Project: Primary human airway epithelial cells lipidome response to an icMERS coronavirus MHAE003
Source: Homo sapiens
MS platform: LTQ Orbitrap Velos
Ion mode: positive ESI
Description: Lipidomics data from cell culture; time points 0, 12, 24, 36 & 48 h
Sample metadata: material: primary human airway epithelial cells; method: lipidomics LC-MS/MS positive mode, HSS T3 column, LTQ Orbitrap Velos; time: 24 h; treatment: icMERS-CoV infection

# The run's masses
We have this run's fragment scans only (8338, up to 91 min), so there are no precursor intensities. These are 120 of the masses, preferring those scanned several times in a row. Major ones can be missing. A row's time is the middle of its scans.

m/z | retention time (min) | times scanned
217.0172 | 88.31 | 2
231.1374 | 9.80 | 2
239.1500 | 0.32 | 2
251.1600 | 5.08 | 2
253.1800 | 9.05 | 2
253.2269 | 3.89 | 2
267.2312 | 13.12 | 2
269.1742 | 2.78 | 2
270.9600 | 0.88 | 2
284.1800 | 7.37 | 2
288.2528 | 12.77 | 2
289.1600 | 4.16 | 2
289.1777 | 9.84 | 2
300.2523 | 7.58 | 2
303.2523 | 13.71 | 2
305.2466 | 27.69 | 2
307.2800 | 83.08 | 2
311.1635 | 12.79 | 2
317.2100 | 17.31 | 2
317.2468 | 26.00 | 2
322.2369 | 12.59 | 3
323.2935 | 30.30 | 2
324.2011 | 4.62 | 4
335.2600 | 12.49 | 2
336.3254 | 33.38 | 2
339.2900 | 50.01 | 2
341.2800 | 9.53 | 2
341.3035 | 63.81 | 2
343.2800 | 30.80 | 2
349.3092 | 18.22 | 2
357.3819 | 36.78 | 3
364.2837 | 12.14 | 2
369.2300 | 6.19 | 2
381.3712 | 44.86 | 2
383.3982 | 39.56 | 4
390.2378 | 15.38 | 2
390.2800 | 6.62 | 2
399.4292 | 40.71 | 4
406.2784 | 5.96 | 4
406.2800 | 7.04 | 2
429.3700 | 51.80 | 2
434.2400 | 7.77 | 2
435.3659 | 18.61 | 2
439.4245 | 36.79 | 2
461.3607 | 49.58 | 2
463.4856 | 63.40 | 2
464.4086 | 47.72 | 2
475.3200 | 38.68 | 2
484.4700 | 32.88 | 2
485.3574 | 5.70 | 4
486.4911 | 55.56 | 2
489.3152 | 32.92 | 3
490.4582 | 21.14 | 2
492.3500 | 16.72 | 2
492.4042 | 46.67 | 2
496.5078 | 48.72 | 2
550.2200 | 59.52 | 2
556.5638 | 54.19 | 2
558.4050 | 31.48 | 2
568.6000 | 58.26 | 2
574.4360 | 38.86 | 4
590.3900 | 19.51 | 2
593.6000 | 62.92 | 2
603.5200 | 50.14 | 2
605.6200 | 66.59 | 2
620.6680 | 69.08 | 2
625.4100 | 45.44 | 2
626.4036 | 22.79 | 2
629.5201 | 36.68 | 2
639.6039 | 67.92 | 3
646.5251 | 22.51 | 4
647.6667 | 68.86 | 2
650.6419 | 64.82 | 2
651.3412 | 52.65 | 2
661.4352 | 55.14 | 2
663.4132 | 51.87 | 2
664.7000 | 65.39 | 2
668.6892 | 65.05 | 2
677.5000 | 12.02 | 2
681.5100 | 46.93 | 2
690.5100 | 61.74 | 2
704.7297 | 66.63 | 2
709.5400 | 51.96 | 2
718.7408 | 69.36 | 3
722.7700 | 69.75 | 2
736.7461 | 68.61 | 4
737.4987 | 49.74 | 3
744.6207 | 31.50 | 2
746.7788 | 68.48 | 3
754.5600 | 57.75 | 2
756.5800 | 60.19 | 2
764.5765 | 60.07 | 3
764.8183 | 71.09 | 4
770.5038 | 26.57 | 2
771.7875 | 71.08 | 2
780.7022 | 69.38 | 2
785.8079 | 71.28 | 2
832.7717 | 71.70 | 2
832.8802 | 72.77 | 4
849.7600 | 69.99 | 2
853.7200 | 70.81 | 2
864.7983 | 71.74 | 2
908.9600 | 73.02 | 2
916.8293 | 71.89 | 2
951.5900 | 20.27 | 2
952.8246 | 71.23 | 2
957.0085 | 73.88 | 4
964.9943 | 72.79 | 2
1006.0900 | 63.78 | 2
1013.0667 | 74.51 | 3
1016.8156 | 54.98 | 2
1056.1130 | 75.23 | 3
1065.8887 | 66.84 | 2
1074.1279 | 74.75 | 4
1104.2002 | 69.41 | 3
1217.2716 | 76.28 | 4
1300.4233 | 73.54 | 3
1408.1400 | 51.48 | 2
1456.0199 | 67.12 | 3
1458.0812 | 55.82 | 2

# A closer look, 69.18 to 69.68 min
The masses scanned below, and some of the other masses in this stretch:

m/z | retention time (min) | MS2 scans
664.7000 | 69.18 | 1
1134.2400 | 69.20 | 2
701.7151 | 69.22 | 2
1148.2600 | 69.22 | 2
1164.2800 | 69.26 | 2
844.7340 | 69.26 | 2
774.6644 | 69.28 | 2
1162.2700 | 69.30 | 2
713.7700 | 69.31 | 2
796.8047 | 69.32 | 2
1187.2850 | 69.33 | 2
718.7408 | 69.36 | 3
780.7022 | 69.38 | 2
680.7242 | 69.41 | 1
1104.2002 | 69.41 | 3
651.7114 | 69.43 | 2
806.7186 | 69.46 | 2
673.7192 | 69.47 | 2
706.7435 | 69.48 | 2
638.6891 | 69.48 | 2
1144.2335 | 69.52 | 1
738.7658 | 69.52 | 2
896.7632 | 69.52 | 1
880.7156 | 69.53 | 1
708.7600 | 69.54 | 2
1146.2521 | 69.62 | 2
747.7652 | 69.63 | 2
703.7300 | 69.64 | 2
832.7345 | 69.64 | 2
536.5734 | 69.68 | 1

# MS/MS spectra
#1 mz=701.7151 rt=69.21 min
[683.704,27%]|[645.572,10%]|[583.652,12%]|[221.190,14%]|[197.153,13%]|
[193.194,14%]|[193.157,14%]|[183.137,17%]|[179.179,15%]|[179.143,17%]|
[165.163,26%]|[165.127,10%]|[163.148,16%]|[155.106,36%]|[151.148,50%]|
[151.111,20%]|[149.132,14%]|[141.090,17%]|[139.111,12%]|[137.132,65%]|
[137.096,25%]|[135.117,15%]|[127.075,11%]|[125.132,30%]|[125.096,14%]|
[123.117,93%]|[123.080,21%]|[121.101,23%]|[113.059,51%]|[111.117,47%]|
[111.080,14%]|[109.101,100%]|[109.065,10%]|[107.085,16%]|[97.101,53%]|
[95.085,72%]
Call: Precursor ion composition C48H93O2+; no structure assigned.

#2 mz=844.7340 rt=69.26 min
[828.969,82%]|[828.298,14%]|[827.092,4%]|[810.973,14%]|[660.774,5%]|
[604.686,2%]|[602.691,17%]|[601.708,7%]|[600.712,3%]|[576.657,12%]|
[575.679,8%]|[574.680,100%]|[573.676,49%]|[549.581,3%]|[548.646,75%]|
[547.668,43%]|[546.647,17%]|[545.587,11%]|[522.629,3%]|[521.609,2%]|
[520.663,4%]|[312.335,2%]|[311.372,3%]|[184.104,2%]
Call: Tentative composition C53H98NO6+.

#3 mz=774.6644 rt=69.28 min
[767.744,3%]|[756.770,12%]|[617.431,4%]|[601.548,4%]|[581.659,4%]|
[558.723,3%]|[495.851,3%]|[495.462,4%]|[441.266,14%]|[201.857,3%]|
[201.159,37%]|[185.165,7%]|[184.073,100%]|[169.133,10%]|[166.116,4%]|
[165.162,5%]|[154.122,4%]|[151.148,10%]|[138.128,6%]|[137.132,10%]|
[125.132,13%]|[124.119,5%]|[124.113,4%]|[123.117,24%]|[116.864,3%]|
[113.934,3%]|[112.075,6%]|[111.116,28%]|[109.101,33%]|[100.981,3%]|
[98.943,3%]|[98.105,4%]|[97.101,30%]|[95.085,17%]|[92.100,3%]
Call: Small ions: 123.117 C9H15+, 111.116 C8H15+, 109.101 C8H13+, 97.101 C7H13+, 95.085 C7H11+.

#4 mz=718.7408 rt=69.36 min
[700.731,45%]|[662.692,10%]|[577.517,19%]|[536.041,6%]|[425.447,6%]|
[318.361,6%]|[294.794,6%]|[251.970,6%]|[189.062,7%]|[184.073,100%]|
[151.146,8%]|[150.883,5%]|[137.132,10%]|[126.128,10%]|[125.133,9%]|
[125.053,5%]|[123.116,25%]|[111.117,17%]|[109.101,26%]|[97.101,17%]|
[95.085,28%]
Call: Mass differences fit H2O to 700.731. Small ions: 123.116 C9H15+, 111.117 C8H15+, 109.101 C8H13+, 97.101 C7H13+, 95.085 C7H11+.

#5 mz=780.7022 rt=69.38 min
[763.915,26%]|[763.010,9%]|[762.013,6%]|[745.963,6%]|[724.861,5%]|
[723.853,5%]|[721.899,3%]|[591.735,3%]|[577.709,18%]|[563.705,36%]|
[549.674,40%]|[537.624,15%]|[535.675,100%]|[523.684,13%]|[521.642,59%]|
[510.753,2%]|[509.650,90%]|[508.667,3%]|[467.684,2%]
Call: Ion formula C48H94NO6+; adduct and structure open. This scan alone may not settle the call.

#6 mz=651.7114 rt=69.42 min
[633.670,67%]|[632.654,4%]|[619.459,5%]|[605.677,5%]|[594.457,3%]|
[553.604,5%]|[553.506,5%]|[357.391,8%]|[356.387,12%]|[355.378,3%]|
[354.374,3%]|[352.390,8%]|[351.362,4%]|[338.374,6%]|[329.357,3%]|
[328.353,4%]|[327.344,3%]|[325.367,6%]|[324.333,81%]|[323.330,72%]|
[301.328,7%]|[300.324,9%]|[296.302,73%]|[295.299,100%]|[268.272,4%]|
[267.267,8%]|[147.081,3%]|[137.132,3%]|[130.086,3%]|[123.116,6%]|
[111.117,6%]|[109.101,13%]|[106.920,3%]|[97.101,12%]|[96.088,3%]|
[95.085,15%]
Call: Small ions: 123.116 C9H15+, 111.117 C8H15+, 109.101 C8H13+, 97.101 C7H13+, 95.085 C7H11+.

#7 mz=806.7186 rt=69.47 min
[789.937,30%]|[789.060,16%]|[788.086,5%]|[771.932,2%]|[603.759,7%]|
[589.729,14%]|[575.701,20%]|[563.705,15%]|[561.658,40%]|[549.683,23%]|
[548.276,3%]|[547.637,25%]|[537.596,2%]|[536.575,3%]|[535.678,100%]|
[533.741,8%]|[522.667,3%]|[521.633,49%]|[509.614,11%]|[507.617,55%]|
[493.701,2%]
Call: Ion formula C50H96NO6+; adduct and structure open. This scan alone may not settle the call.

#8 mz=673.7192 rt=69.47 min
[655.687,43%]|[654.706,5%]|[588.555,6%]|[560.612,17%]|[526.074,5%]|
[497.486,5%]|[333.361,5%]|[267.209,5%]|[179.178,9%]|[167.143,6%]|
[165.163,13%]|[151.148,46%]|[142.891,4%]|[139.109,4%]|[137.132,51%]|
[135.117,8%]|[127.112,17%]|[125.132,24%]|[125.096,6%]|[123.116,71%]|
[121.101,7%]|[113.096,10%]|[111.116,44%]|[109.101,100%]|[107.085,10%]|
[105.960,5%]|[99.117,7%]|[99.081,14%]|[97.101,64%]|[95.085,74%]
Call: Small ions: 137.132 C10H17+, 123.116 C9H15+, 109.101 C8H13+, 97.101 C7H13+, 95.085 C7H11+. Candidate ion formulas, none certain: C47H93O+ 0.46.

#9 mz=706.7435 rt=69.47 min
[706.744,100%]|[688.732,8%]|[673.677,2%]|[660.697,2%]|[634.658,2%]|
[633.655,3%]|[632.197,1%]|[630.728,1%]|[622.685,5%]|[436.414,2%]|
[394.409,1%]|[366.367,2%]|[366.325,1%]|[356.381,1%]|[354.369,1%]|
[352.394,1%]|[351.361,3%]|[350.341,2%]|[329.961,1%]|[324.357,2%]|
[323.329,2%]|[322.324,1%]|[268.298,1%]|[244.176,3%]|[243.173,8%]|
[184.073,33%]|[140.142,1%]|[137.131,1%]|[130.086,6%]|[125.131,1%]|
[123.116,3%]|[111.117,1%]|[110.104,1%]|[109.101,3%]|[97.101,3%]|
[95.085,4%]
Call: Mass differences fit H2O to 688.732. Small ions: 123.116 C9H15+, 109.101 C8H13+, 97.101 C7H13+, 95.085 C7H11+.

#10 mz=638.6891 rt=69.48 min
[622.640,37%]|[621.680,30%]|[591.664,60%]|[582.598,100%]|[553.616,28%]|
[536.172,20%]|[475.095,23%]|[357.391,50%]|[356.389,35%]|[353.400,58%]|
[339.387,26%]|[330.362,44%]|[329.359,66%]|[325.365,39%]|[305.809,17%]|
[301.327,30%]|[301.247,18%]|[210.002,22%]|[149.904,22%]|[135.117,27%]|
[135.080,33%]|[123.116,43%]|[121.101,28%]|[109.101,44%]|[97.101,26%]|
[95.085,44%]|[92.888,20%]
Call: Small ions: 135.117 C10H15+, 123.116 C9H15+, 121.101 C9H13+, 109.101 C8H13+, 95.085 C7H11+.

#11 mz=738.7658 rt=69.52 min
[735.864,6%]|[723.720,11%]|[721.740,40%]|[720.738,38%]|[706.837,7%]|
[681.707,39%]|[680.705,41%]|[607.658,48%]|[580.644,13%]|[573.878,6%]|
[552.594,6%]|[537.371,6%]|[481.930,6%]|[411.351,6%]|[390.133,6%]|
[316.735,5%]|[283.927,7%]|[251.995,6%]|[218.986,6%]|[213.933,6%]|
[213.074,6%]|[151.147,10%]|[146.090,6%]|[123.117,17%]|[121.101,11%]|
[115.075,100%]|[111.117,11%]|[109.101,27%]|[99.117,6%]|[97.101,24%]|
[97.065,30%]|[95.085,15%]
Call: Mass differences fit NH3 to 721.740. Small ions: 123.117 C9H15+, 111.117 C8H15+, 109.101 C8H13+, 97.101 C7H13+, 95.085 C7H11+.

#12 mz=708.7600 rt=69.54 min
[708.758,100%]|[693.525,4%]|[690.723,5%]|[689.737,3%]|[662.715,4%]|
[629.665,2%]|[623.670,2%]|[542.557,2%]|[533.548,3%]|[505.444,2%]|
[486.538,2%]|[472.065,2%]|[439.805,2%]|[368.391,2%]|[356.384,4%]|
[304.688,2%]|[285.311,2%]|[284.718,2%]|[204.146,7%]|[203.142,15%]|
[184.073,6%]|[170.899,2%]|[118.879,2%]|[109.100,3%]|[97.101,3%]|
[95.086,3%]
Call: Small ions: 109.100 C8H13+, 97.101 C7H13+, 95.086 C7H11+.

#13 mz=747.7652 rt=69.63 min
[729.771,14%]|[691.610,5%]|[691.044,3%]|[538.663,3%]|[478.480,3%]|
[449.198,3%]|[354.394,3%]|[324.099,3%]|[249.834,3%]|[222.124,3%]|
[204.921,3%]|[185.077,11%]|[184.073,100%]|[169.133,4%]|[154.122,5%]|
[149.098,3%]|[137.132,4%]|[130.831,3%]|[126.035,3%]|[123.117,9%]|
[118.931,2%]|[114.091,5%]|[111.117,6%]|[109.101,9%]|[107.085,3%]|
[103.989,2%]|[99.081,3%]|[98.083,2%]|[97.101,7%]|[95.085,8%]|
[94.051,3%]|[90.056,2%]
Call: Small ions: 123.117 C9H15+, 111.117 C8H15+, 109.101 C8H13+, 97.101 C7H13+, 95.085 C7H11+.

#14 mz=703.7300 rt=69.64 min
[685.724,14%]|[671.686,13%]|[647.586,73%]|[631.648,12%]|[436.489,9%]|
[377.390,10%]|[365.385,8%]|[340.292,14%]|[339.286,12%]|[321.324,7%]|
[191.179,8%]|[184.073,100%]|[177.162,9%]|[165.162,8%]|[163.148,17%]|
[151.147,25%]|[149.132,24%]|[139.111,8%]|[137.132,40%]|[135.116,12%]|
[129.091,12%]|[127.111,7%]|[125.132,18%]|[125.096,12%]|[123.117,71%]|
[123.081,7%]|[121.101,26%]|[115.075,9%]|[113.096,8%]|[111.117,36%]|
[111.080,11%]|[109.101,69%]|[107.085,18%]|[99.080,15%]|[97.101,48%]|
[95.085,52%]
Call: Mass differences fit H2O to 685.724. Small ions: 137.132 C10H17+, 123.117 C9H15+, 109.101 C8H13+, 97.101 C7H13+, 95.085 C7H11+.

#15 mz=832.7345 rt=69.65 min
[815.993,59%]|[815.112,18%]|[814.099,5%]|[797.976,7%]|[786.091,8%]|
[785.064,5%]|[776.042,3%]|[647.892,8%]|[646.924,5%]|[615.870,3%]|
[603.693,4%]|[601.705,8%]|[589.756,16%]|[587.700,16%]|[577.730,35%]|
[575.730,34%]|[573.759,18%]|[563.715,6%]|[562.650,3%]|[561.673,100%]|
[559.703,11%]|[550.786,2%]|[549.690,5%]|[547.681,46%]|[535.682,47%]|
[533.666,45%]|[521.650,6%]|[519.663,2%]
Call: Ion formula C52H98NO6+; adduct and structure open. This scan alone may not settle the call.

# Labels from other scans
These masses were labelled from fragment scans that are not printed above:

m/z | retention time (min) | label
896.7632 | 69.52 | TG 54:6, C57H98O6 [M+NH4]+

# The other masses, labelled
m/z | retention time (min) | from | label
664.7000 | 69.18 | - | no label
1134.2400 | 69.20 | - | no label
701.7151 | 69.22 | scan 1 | C48H93O2+
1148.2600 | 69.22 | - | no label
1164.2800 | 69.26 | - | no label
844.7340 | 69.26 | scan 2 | tentatively C53H98NO6+
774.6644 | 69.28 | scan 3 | no label
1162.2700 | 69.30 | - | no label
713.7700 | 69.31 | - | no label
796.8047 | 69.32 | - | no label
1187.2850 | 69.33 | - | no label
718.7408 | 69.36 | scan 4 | no label
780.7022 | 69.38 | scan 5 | probably C48H94NO6+
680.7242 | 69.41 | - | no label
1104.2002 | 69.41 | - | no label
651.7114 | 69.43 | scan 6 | no label
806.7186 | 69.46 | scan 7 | probably C50H96NO6+
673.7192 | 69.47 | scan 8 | no label
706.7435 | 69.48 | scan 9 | no label
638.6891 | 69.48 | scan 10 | no label
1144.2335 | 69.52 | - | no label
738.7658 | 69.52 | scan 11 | no label
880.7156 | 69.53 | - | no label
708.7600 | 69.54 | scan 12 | no label
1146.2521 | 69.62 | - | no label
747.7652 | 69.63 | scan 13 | no label
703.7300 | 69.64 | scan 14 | no label
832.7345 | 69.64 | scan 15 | probably C52H98NO6+
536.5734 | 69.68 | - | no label